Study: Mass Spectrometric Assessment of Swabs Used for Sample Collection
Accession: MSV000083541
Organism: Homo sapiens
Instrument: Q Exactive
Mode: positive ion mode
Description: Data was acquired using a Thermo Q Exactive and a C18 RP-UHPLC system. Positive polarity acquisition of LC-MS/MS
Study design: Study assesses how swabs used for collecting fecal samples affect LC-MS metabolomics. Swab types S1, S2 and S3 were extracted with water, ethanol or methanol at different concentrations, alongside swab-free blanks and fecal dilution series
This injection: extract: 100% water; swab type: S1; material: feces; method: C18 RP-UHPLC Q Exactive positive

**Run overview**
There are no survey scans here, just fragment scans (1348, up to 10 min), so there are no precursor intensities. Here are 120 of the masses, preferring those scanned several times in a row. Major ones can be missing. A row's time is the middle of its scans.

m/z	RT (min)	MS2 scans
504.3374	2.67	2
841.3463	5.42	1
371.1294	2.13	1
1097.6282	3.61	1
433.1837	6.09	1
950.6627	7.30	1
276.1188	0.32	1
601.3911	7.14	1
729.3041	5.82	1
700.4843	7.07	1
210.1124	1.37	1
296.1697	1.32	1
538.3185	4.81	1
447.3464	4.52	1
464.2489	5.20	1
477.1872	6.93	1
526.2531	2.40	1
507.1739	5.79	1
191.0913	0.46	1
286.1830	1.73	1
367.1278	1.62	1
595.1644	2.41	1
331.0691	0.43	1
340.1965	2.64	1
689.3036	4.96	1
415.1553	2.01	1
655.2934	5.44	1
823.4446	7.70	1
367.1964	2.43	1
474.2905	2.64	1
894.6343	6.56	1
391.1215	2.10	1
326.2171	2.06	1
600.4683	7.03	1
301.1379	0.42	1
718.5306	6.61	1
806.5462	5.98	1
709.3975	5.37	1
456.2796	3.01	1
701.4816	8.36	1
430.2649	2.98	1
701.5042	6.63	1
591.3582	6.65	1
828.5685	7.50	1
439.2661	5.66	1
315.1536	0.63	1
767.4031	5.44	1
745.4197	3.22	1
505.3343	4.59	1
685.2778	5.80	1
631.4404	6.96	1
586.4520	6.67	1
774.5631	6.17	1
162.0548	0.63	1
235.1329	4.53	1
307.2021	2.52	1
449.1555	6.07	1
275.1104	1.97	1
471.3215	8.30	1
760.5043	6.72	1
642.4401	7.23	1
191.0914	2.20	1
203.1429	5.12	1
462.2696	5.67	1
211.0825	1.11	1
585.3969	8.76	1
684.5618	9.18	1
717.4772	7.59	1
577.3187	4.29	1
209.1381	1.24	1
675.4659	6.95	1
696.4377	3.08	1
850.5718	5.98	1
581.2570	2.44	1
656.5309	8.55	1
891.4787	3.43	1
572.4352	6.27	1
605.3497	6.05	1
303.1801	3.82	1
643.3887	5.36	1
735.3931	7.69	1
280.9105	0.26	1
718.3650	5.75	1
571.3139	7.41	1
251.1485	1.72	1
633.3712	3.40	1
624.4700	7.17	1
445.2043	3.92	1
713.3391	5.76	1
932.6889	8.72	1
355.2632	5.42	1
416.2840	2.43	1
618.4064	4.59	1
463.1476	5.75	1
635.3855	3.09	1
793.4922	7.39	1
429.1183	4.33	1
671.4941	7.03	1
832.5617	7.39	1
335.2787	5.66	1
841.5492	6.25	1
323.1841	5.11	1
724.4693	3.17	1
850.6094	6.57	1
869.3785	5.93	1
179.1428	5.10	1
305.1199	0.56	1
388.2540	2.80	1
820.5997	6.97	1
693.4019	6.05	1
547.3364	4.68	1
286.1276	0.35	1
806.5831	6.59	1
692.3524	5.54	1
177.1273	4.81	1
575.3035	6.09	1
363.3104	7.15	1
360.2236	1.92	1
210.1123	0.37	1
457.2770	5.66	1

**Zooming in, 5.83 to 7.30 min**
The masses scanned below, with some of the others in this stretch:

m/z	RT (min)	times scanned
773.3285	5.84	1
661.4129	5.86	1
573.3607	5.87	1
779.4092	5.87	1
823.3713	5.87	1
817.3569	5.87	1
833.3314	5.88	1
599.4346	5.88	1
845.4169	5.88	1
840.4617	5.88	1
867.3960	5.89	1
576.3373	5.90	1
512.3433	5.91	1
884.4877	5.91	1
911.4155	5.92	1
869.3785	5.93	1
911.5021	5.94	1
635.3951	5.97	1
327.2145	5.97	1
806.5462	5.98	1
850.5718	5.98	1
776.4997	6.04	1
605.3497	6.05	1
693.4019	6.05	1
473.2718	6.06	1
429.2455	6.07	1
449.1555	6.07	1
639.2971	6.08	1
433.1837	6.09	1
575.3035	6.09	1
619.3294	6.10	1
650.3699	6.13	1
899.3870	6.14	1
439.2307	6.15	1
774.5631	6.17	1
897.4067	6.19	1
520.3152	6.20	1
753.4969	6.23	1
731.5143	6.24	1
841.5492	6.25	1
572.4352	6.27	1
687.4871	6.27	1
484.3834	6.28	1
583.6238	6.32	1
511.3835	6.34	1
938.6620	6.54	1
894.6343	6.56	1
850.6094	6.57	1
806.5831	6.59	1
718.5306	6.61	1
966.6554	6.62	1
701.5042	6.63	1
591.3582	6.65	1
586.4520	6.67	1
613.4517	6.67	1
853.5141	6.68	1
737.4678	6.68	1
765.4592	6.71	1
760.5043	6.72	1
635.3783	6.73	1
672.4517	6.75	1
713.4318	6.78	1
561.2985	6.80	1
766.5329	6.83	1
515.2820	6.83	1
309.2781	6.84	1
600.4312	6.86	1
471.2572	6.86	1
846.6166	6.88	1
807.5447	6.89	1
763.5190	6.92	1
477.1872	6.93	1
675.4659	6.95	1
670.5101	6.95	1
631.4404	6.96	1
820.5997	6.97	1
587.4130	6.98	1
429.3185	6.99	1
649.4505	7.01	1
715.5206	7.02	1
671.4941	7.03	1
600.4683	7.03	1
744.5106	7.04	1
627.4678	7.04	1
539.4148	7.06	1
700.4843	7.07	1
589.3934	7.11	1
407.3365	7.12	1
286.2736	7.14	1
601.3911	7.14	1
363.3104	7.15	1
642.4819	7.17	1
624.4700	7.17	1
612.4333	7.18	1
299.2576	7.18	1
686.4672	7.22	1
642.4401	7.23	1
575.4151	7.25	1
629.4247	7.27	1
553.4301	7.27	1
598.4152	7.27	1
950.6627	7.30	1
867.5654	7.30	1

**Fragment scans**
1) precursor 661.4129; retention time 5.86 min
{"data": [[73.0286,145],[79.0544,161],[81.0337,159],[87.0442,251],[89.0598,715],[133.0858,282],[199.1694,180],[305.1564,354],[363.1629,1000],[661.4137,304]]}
Ion formula probably C32H62NaO12+. Another ion of the same compound would help confirm this. Confidence 0.61.
Assigned peaks:
661.4137: C32H62NaO12+ precursor
363.1629: C14H28NaO9+
305.1564: C12H26NaO7+
199.1694: C12H23O2+
89.0598: C4H9O2+
87.0442: C4H7O2+
81.0337: C5H5O+
79.0544: C6H7+
73.0286: C3H5O2+

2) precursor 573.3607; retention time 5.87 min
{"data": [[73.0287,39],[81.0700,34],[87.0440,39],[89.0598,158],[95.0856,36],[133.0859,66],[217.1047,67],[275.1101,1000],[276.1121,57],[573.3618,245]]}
By mass alone: 89.0598 C4H9O2+. Commonly read as 89.0598 (polyethylene glycol unit), though other structures fit. Candidate ion formulas, none certain: C34H53O5S+, score 0.09. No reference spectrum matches.

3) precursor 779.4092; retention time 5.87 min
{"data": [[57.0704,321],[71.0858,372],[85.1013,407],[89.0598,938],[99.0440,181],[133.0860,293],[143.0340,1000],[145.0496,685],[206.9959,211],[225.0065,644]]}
By mass alone: 145.0496 C6H9O4+, 143.0340 C6H7O4+, 99.0440 C5H7O2+, 89.0598 C4H9O2+, 85.1013 C6H13+, 71.0858 C5H11+, 57.0704 C4H9+. Commonly read as 89.0598 (polyethylene glycol unit), though other structures fit. Formula: undetermined. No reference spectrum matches.

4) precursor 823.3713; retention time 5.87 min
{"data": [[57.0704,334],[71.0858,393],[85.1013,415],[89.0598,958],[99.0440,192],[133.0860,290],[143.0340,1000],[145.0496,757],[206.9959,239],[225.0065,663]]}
By mass alone: 145.0496 C6H9O4+, 143.0340 C6H7O4+, 99.0440 C5H7O2+, 89.0598 C4H9O2+, 85.1013 C6H13+, 71.0858 C5H11+, 57.0704 C4H9+. Commonly read as 89.0598 (polyethylene glycol unit), though other structures fit. Formula: undetermined. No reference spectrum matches.

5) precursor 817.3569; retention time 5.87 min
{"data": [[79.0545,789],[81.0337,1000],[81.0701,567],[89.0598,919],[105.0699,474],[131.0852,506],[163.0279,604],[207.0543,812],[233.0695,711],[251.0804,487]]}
By mass alone: 131.0852 C10H11+, 105.0699 C8H9+, 89.0598 C4H9O2+, 81.0701 C6H9+, 81.0337 C5H5O+, 79.0545 C6H7+. Commonly read as 89.0598 (polyethylene glycol unit), though other structures fit. Formula: undetermined. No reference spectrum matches.

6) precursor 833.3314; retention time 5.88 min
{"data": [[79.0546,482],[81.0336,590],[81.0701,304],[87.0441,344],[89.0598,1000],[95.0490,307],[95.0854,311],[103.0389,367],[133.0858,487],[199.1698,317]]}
By mass alone: 103.0389 C4H7O3+, 95.0854 C7H11+, 95.0490 C6H7O+, 89.0598 C4H9O2+, 87.0441 C4H7O2+, 81.0701 C6H9+, 81.0336 C5H5O+, 79.0546 C6H7+. Commonly read as 89.0598 (polyethylene glycol unit), though other structures fit. Formula: undetermined. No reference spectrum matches.

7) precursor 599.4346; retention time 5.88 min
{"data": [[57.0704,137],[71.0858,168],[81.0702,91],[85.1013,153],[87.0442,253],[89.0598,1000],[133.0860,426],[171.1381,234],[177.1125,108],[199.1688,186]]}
Ion formula probably C30H63O11+. This scan alone may not settle the call. Confidence 0.72.
Assigned peaks:
199.1688: C12H23O2+
171.1381: C10H19O2+
89.0598: C4H9O2+
87.0442: C4H7O2+
85.1013: C6H13+
81.0702: C6H9+
71.0858: C5H11+
57.0704: C4H9+

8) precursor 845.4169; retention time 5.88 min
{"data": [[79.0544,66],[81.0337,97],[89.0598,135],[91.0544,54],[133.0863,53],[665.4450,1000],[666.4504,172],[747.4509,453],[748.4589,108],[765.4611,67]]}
By mass alone: 91.0544 C7H7+, 89.0598 C4H9O2+, 81.0337 C5H5O+, 79.0544 C6H7+. Formula: undetermined. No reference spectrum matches.

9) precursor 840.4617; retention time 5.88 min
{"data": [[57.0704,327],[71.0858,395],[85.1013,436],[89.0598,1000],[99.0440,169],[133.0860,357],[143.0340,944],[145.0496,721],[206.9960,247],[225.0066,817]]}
Ion formula probably C36H74NO18S+. Confidence 0.68.
Assigned peaks:
225.0066: C6H9O7S+
206.9960: C6H7O6S+
145.0496: C6H9O4+
143.0340: C6H7O4+
99.0440: C5H7O2+
89.0598: C4H9O2+
85.1013: C6H13+
71.0858: C5H11+
57.0704: C4H9+

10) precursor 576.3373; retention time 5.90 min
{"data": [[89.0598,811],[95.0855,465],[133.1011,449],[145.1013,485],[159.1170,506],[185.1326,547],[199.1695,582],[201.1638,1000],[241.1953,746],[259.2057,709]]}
Likely formula C28H46O11 ([M+NH4]+, ion C28H50NO11+). Confidence 0.81.
Assigned peaks:
259.2057: C18H27O+
241.1953: C18H25+
201.1638: C15H21+
199.1695: C12H23O2+
185.1326: C14H17+
159.1170: C12H15+
145.1013: C11H13+
95.0855: C7H11+
89.0598: C4H9O2+

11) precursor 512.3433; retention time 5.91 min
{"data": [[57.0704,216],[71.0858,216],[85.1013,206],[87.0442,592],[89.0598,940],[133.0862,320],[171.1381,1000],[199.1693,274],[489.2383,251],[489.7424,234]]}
Likely formula C24H46O10 ([M+NH4]+, ion C24H50NO10+). Confidence 0.93.
Assigned peaks:
199.1693: C12H23O2+
171.1381: C10H19O2+
89.0598: C4H9O2+
87.0442: C4H7O2+
85.1013: C6H13+
71.0858: C5H11+
57.0704: C4H9+
Ranked candidates for C24H46O10 [M+NH4]+:
CCCCCCCC(=O)OCCOCCOCCOCCOCCOCCOCCOC(C)=O, p=21%
CCCCC(CC)C(=O)OCCOCCOCCOCCOCCOCCOCCOC(C)=O, p=11%
CCCCCCCC(=O)OCCOCCOCCOCCOCCOCCOCCC(=O)OC, p=9%
none of these, p=59%

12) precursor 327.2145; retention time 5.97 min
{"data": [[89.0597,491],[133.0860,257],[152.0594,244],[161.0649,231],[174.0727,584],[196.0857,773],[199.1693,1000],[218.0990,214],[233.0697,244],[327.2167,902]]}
By mass alone: 89.0597 C4H9O2+. Commonly read as 89.0597 (polyethylene glycol unit), though other structures fit. Formula: undetermined. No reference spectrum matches.

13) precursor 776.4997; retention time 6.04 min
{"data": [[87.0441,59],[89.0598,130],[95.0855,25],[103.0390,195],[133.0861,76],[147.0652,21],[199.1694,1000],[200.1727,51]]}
Likely formula C36H70O16 ([M+NH4]+, ion C36H74NO16+). Confidence 0.96. Likely class: Carboxylic acids and derivatives.
Assigned peaks:
199.1694: C12H23O2+
103.0390: C4H7O3+
89.0598: C4H9O2+
87.0441: C4H7O2+
Ranked candidates for C36H70O16 [M+NH4]+:
CCCCCCCCCC(=O)OCCOCCOCCOCCOCCOCCOCCOCCOCCOCCOCCOCCOCC(=O)O, p=45%
CCCCCCCCCC(=O)OCCOC(=O)COCCOCCOCCOCCOCCOCCOCCOCCOCCOCCOCCO (in silico), p=5%
none of these, p=50%

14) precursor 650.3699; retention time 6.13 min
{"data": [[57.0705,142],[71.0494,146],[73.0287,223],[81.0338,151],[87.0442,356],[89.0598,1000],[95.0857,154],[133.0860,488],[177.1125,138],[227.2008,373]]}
By mass alone: 95.0857 C7H11+, 89.0598 C4H9O2+, 87.0442 C4H7O2+, 81.0338 C5H5O+, 73.0287 C3H5O2+, 71.0494 C4H7O+. Commonly read as 89.0598 (polyethylene glycol unit), though other structures fit. Candidate ion formulas, none certain: C38H52NO8+, score 0.13. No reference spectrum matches.

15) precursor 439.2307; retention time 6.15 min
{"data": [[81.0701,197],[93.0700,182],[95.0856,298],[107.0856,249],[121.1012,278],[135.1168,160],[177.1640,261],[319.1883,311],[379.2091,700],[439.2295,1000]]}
Likely formula C21H36O8 ([M+Na]+, ion C21H36NaO8+). Confidence 0.96.
Assigned peaks:
439.2295: C21H36NaO8+ precursor
379.2091: C19H32NaO6+ (C2H4O2 lost)
319.1883: C17H28NaO4+ (C4H8O4 lost)
177.1640: C13H21+
135.1168: C10H15+
121.1012: C9H13+
107.0856: C8H11+
95.0856: C7H11+
93.0700: C7H9+
81.0701: C6H9+

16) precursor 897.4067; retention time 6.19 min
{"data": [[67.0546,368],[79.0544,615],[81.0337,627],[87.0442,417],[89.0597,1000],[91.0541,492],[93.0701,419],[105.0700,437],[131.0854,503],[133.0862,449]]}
By mass alone: 131.0854 C10H11+, 105.0700 C8H9+, 93.0701 C7H9+, 91.0541 C7H7+, 89.0597 C4H9O2+, 87.0442 C4H7O2+, 81.0337 C5H5O+, 79.0544 C6H7+, 67.0546 C5H7+. Commonly read as 91.0541 (benzyl or tropylium), 89.0597 (polyethylene glycol unit), though other structures fit. Formula: undetermined. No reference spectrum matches.

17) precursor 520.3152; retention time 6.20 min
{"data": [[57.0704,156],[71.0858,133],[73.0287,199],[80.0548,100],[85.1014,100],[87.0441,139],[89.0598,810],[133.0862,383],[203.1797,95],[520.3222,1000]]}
By mass alone: 89.0598 C4H9O2+, 87.0441 C4H7O2+, 85.1014 C6H13+, 73.0287 C3H5O2+, 71.0858 C5H11+. Commonly read as 89.0598 (polyethylene glycol unit), though other structures fit. Formula: undetermined. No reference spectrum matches.

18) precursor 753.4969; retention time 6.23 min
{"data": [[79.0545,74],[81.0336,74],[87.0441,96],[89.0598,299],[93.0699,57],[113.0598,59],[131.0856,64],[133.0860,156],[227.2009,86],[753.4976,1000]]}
[M+Na]+ of C36H74O14; a weak lead is CCCCCCCCCCOCCOCCOCCOCCOCCOCCOCCOCCOCCOCCOCCOCCOCCO or something close to it. Another ion of the same compound would help confirm this. Confidence 0.55.
Assigned peaks:
753.4976: C36H74NaO14+ precursor
227.2009: C14H27O2+
131.0856: C10H11+
113.0598: C6H9O2+
93.0699: C7H9+
89.0598: C4H9O2+
87.0441: C4H7O2+
81.0336: C5H5O+
79.0545: C6H7+

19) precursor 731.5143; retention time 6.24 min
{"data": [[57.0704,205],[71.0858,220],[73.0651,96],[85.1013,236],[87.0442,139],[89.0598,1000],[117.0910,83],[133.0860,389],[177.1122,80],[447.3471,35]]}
Elutes with scan 18, and together they fit one molecule, C36H74O14, as [M+Na]+ there and [M+H]+ here. The ion is then C36H75O14+.
Assigned peaks:
117.0910: C6H13O2+
89.0598: C4H9O2+
87.0442: C4H7O2+
85.1013: C6H13+
73.0651: C4H9O+
71.0858: C5H11+
57.0704: C4H9+
Ranked candidates for C36H74O14 [M+H]+:
CCCCCCCCCCOCCOCCOCCOCCOCCOCCOCCOCCOCCOCCOCCOCCOCCO, p=48%
none of these, p=52%

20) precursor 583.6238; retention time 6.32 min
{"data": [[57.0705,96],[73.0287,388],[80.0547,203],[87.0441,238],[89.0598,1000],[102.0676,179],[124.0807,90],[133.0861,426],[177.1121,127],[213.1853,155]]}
By mass alone: 89.0598 C4H9O2+, 87.0441 C4H7O2+, 73.0287 C3H5O2+. Commonly read as 89.0598 (polyethylene glycol unit), though other structures fit. Formula: undetermined. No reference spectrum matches.

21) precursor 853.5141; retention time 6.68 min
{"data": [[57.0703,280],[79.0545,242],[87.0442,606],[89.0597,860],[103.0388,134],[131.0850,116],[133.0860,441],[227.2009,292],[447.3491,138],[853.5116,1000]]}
Ion formula probably C40H78NaO17+. Another ion of the same compound would help confirm this. Confidence 0.73.
Assigned peaks:
853.5116: C40H78NaO17+ precursor
227.2009: C14H27O2+
131.0850: C10H11+
103.0388: C4H7O3+
89.0597: C4H9O2+
87.0442: C4H7O2+
79.0545: C6H7+
57.0703: C4H9+

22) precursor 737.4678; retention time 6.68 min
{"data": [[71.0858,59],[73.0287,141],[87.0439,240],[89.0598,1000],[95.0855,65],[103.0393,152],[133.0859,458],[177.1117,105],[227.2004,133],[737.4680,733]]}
Candidate ion formulas, none certain: C37H69O14+, score 0.71. Top candidate: [M+H]+ of C37H68O14. Under C37H69O14+: fragment formulas: 227.2004 C14H27O2+, 103.0393 C4H7O3+, 95.0855 C7H11+, 89.0598 C4H9O2+, 87.0439 C4H7O2+, 73.0287 C3H5O2+, 71.0858 C5H11+. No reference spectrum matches.

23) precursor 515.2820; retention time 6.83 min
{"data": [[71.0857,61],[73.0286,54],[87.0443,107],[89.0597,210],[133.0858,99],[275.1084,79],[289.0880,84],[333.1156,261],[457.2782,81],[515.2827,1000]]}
Likely formula C24H44O10 ([M+Na]+, ion C24H44NaO10+). Confidence 0.95.
Assigned peaks:
515.2827: C24H44NaO10+ precursor
457.2782: C22H42NaO8+ (C2H2O2 lost)
333.1156: C12H22NaO9+ (C12H22O lost)
89.0597: C4H9O2+
87.0443: C4H7O2+
73.0286: C3H5O2+
71.0857: C5H11+

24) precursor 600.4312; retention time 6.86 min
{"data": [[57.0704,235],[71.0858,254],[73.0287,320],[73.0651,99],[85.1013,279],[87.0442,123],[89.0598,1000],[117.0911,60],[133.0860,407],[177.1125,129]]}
Likely formula C29H58O11 ([M+NH4]+, ion C29H62NO11+). Confidence 0.98.
Assigned peaks:
117.0911: C6H13O2+
89.0598: C4H9O2+
87.0442: C4H7O2+
85.1013: C6H13+
73.0651: C4H9O+
73.0287: C3H5O2+
71.0858: C5H11+
57.0704: C4H9+

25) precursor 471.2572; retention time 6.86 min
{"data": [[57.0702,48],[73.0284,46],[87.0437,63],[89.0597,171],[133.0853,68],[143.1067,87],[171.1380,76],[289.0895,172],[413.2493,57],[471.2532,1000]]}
By mass alone: 171.1380 C10H19O2+, 143.1067 C8H15O2+, 89.0597 C4H9O2+, 87.0437 C4H7O2+, 73.0284 C3H5O2+, 57.0702 C4H9+. Commonly read as 89.0597 (polyethylene glycol unit), though other structures fit. Formula: undetermined. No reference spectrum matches.

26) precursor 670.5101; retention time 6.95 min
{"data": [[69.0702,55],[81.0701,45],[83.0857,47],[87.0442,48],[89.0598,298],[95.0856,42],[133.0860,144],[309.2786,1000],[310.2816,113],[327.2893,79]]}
Ion formula C34H72NO11+; adduct and structure open. Another ion of the same compound would help confirm this. Confidence 0.92.
Assigned peaks:
327.2893: C20H39O3+
309.2786: C20H37O2+
95.0856: C7H11+
89.0598: C4H9O2+
87.0442: C4H7O2+
83.0857: C6H11+
81.0701: C6H9+
69.0702: C5H9+

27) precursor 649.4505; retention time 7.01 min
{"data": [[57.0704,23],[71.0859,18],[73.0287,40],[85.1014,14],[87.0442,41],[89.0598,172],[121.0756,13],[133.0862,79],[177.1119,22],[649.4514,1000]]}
Likely formula C32H66O11 ([M+Na]+, ion C32H66NaO11+). Another ion of the same compound would help confirm this. Confidence 0.91.
Assigned peaks:
649.4514: C32H66NaO11+ precursor
89.0598: C4H9O2+
87.0442: C4H7O2+
85.1014: C6H13+
73.0287: C3H5O2+
71.0859: C5H11+
57.0704: C4H9+

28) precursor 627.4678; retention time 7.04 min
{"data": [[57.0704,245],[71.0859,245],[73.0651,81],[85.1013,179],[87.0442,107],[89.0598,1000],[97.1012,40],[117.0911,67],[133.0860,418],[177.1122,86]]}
Appears at about the same time as scan 27, and the two masses fit one molecule, C32H66O11, as [M+Na]+ there and [M+H]+ here. [M+H]+ of C32H66O11; a weak lead is CCCCCCCCCCCCOCCOCCOCCOCCOCCOCCOCCOCCOCCOCCO or something close to it. Confidence 0.54.
Assigned peaks:
117.0911: C6H13O2+
89.0598: C4H9O2+
87.0442: C4H7O2+
85.1013: C6H13+
73.0651: C4H9O+
71.0859: C5H11+
57.0704: C4H9+

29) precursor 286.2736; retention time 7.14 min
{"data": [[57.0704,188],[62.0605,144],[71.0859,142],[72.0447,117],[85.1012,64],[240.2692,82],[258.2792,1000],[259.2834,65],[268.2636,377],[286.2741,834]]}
Likely formula C17H35NO2 ([M+H]+, ion C17H36NO2+). Confidence 0.93.
Assigned peaks:
286.2741: C17H36NO2+ precursor
268.2636: C17H34NO+ (H2O lost)
258.2792: C16H36NO+ (CO lost)
240.2692: C16H34N+ (CH2O2 lost)
85.1012: C6H13+
72.0447: C3H6NO+
71.0859: C5H11+
62.0605: C2H8NO+
57.0704: C4H9+

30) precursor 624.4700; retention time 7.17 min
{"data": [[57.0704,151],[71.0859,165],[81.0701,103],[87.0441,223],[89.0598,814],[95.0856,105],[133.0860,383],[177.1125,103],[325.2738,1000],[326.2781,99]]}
Ion formula probably C32H66NO10+. Confidence 0.59.
Assigned peaks:
325.2738: C20H37O3+
95.0856: C7H11+
89.0598: C4H9O2+
87.0441: C4H7O2+
81.0701: C6H9+
71.0859: C5H11+
57.0704: C4H9+

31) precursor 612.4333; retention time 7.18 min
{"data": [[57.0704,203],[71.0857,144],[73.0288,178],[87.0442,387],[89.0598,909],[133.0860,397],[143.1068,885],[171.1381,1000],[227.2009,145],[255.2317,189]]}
Likely formula C30H58O11 ([M+NH4]+, ion C30H62NO11+). Confidence 0.89. Likely class: Fatty Acyls. This scan alone may not settle the call.
Assigned peaks:
255.2317: C16H31O2+
227.2009: C14H27O2+
171.1381: C10H19O2+
143.1068: C8H15O2+
89.0598: C4H9O2+
87.0442: C4H7O2+
73.0288: C3H5O2+
71.0857: C5H11+
57.0704: C4H9+
Ranked candidates for C30H58O11 [M+NH4]+:
CCCCCC(=O)OCCOCCOCCOCCOCCOCCOCCOCCOC(=O)C(CC)CCCC, p=19%
CCCCCCCC(=O)OCCOCCOCCOCCOCCOCCOCCOCCOC(=O)CCCCC, p=16%
none of these, p=65%

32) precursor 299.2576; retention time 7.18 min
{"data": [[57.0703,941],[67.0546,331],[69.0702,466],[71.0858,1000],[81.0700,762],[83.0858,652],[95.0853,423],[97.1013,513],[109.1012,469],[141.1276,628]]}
Likely formula C18H34O3 ([M+H]+, ion C18H35O3+). Confidence 0.82. Likely class: Fatty Acyls.
Assigned peaks:
141.1276: C9H17O+ (C9H18O2 lost)
109.1012: C8H13+ (C10H22O3 lost)
97.1013: C7H13+
95.0853: C7H11+
83.0858: C6H11+
81.0700: C6H9+
71.0858: C5H11+
69.0702: C5H9+
67.0546: C5H7+
57.0703: C4H9+

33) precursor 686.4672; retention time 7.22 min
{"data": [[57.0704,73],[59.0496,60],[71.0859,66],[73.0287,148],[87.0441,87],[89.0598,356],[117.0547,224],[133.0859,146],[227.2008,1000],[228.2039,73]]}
Likely formula C33H64O13 ([M+NH4]+, ion C33H68NO13+). Confidence 0.98. Likely class: Carboxylic acids and derivatives.
Assigned peaks:
227.2008: C14H27O2+
117.0547: C5H9O3+
89.0598: C4H9O2+
87.0441: C4H7O2+
73.0287: C3H5O2+
71.0859: C5H11+
59.0496: C3H7O+
57.0704: C4H9+
Ranked candidates for C33H64O13 [M+NH4]+:
CCCCCCCCCCCC(=O)OCCOCCOCCOCCOCCOCCOCCOCCOCCOCC(=O)OC, p=34%
CCCCCCCCCCCC(=O)OCCOCCOCCOCCOCCOCCOCCOCCOCCOCCC(=O)O, p=26%
none of these, p=40%

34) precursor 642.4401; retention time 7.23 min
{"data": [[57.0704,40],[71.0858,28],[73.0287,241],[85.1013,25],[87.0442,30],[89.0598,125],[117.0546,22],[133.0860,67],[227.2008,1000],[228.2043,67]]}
Likely formula C31H60O12 ([M+NH4]+, ion C31H64NO12+). Confidence 0.99. Likely class: Carboxylic acids and derivatives.
Assigned peaks:
227.2008: C14H27O2+
89.0598: C4H9O2+
73.0287: C3H5O2+
57.0704: C4H9+
Ranked candidates for C31H60O12 [M+NH4]+:
CCCCCCCCCCCC(=O)OCCOCCOCCOCCOCCOCCOCCOCCOCCC(=O)O, p=49%
CCCCCCCCCCCC(=O)OCCOCCOCCOCCOCCOCCOCCOCCOCC(=O)OC, p=25%
none of these, p=26%

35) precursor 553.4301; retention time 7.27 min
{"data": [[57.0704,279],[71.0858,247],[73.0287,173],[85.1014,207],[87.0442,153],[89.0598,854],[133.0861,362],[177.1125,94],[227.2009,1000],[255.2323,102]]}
Ion formula probably C29H61O9+. Confidence 0.77. Likely class: Organooxygen compounds.
Assigned peaks:
255.2323: C16H31O2+
227.2009: C14H27O2+
89.0598: C4H9O2+
87.0442: C4H7O2+
85.1014: C6H13+
73.0287: C3H5O2+
71.0858: C5H11+
57.0704: C4H9+

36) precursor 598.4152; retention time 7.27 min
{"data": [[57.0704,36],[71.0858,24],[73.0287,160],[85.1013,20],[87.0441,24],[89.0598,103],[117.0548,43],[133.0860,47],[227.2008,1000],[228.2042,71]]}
Likely formula C29H56O11 ([M+NH4]+, ion C29H60NO11+). Confidence 1.00. Likely class: Carboxylic acids and derivatives.
Assigned peaks:
227.2008: C14H27O2+
117.0548: C5H9O3+
89.0598: C4H9O2+
73.0287: C3H5O2+

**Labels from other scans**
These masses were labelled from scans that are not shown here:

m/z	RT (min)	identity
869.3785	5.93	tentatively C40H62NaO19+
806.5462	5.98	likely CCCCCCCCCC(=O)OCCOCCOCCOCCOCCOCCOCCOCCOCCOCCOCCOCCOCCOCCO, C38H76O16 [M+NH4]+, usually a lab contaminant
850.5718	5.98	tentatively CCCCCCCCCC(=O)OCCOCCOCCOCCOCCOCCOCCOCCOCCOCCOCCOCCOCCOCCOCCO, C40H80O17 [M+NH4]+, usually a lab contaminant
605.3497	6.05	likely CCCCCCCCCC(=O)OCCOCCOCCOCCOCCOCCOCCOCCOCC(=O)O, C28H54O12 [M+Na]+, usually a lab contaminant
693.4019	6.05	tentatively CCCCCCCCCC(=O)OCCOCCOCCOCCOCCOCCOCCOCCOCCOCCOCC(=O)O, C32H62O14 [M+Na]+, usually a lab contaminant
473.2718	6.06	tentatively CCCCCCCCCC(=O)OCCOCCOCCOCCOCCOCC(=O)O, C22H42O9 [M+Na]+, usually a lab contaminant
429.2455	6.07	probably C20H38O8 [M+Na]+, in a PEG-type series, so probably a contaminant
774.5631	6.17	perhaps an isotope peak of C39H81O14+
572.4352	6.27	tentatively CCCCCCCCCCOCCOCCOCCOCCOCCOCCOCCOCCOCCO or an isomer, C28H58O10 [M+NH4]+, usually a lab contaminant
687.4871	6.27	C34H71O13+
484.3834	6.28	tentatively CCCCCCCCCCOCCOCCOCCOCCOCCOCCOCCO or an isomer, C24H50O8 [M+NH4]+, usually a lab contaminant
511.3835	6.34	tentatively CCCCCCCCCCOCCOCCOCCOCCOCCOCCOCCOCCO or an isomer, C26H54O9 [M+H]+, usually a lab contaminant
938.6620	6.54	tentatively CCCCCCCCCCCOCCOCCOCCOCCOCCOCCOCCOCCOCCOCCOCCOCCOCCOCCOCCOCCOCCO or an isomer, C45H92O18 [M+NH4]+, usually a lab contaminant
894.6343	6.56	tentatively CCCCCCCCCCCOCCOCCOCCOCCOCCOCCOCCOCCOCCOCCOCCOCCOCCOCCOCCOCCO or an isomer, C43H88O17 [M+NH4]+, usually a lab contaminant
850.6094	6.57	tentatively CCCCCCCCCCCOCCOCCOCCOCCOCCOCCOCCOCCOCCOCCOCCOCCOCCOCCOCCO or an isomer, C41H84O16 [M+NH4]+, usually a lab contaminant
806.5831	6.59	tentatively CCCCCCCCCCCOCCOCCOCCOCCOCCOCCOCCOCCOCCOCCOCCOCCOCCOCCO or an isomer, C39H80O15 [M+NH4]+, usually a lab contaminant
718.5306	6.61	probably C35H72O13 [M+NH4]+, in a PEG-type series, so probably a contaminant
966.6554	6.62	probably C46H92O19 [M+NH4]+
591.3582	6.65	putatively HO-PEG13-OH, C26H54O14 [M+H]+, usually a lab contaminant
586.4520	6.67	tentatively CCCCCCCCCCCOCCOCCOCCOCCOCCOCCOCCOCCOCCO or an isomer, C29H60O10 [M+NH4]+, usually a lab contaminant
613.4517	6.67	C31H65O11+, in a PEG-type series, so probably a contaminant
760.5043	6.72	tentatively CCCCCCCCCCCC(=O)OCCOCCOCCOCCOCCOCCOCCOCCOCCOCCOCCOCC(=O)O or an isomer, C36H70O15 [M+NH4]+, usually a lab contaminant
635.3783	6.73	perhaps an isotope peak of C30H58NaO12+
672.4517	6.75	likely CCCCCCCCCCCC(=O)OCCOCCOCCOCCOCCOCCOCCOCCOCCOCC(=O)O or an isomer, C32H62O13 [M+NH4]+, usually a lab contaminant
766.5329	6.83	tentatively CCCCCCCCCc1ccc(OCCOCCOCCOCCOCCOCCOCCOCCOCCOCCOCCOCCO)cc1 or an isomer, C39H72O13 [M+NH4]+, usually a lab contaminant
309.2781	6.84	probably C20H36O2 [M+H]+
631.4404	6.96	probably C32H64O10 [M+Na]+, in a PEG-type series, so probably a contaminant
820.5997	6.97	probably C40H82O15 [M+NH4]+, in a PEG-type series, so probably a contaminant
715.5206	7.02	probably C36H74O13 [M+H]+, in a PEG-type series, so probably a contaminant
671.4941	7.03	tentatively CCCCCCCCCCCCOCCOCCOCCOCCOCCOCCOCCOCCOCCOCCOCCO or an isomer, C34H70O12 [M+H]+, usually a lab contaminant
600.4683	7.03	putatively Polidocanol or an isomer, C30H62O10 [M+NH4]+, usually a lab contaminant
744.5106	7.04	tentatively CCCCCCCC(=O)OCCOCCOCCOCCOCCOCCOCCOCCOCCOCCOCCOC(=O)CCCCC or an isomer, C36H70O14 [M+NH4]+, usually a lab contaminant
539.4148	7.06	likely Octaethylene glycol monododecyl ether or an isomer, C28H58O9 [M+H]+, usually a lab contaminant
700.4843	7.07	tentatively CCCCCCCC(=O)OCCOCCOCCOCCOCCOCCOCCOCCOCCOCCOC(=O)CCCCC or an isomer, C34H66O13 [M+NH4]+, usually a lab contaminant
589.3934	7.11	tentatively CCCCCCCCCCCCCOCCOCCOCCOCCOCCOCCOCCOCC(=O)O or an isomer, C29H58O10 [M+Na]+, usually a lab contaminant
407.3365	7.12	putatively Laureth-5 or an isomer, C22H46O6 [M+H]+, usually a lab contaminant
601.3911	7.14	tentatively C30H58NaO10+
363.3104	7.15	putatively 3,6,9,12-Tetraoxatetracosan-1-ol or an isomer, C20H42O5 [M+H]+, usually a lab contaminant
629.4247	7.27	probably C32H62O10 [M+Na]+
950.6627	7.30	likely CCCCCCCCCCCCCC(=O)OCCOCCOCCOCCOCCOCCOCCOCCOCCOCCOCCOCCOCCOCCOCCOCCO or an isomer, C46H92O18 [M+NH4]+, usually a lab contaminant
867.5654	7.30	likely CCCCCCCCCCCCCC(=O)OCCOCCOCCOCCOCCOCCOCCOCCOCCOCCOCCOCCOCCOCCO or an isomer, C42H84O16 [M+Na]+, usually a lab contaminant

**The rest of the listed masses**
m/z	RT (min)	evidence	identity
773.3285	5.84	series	likely a PEG-type polymer or detergent, one of a series 44.026 Da apart in neutral mass
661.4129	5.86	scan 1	tentatively C32H62NaO12+
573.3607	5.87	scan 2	unlabelled
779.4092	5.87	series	likely a PEG-type polymer or detergent, one of a series 44.026 Da apart in neutral mass
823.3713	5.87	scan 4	unlabelled
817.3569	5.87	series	likely a PEG-type polymer or detergent, one of a series 44.026 Da apart in neutral mass
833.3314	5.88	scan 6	unlabelled
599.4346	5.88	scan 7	tentatively C30H63O11+, in a PEG-type series, so probably a contaminant
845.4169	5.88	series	likely a PEG-type polymer or detergent, one of a series 44.026 Da apart in neutral mass
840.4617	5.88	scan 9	tentatively C36H74NO18S+, in a PEG-type series, so probably a contaminant
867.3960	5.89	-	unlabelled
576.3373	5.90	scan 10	probably C28H46O11 [M+NH4]+
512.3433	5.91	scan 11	probably C24H46O10 [M+NH4]+
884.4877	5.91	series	likely a PEG-type polymer or detergent, one of a series 44.026 Da apart in neutral mass
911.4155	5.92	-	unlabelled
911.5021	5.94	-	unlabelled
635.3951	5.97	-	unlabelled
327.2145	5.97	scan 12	unlabelled
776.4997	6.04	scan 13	probably C36H70O16 [M+NH4]+
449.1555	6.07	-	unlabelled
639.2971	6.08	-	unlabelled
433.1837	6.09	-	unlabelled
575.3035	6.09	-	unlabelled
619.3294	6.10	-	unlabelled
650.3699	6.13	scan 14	unlabelled
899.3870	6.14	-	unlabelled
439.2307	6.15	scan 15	probably C21H36O8 [M+Na]+
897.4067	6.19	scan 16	unlabelled
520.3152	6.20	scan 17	unlabelled
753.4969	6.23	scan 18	tentatively CCCCCCCCCCOCCOCCOCCOCCOCCOCCOCCOCCOCCOCCOCCOCCOCCO or an isomer, C36H74O14 [M+Na]+, usually a lab contaminant
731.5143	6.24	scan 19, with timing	probably [M+H]+ of the molecule that gives 753.4969 (C36H74O14), usually a lab contaminant
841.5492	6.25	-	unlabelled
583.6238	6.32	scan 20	unlabelled
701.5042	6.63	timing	probably [M+H]+ of the molecule that gives 718.5306 (C35H72O13), in a PEG-type series, so probably a contaminant
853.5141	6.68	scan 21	tentatively C40H78NaO17+
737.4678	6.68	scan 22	unlabelled
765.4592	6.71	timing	probably [M+Na]+ of the molecule that gives 760.5043 (C36H70O15), usually a lab contaminant
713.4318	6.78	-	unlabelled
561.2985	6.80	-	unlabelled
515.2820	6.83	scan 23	probably C24H44O10 [M+Na]+
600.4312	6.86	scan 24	probably C29H58O11 [M+NH4]+
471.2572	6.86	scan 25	unlabelled
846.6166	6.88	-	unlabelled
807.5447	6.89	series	likely a PEG-type polymer or detergent, one of a series 44.026 Da apart in neutral mass
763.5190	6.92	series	likely a PEG-type polymer or detergent, one of a series 44.026 Da apart in neutral mass
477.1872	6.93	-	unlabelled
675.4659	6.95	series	likely a PEG-type polymer or detergent, one of a series 44.026 Da apart in neutral mass
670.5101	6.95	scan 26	probably C34H72NO11+
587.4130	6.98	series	likely a PEG-type polymer or detergent, one of a series 44.026 Da apart in neutral mass
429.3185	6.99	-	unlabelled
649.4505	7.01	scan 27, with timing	probably [M+Na]+ of the molecule that gives 627.4678 (tentatively CCCCCCCCCCCCOCCOCCOCCOCCOCCOCCOCCOCCOCCOCCO or an isomer), usually a lab contaminant
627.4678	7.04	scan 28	tentatively CCCCCCCCCCCCOCCOCCOCCOCCOCCOCCOCCOCCOCCOCCO or an isomer, C32H66O11 [M+H]+, usually a lab contaminant
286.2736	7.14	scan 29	probably C17H35NO2 [M+H]+
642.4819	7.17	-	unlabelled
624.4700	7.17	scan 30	tentatively C32H66NO10+
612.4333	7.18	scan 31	probably C30H58O11 [M+NH4]+
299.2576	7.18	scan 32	probably C18H34O3 [M+H]+
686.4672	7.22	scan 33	probably C33H64O13 [M+NH4]+
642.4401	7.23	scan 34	probably C31H60O12 [M+NH4]+
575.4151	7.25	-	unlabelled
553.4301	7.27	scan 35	tentatively C29H61O9+
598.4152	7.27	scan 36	probably C29H56O11 [M+NH4]+

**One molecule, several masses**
- At 6.23 min, 2 masses probably come from one molecule, tentatively CCCCCCCCCCOCCOCCOCCOCCOCCOCCOCCOCCOCCOCCOCCOCCOCCO or an isomer (C36H74O14), usually a lab contaminant: 753.4969 [M+Na]+ and 731.5143 [M+H]+.
- At 6.61 min, 2 masses probably come from one molecule, C35H72O13, in a PEG-type series, so probably a contaminant: 718.5306 [M+NH4]+ and 701.5042 [M+H]+.
- At 6.72 min, 2 masses probably come from one molecule, tentatively CCCCCCCCCCCC(=O)OCCOCCOCCOCCOCCOCCOCCOCCOCCOCCOCCOCC(=O)O or an isomer (C36H70O15), usually a lab contaminant: 760.5043 [M+NH4]+ and 765.4592 [M+Na]+.
- At 7.04 min, 2 masses probably come from one molecule, tentatively CCCCCCCCCCCCOCCOCCOCCOCCOCCOCCOCCOCCOCCOCCO or an isomer (C32H66O11), usually a lab contaminant: 627.4678 [M+H]+ and 649.4505 [M+Na]+.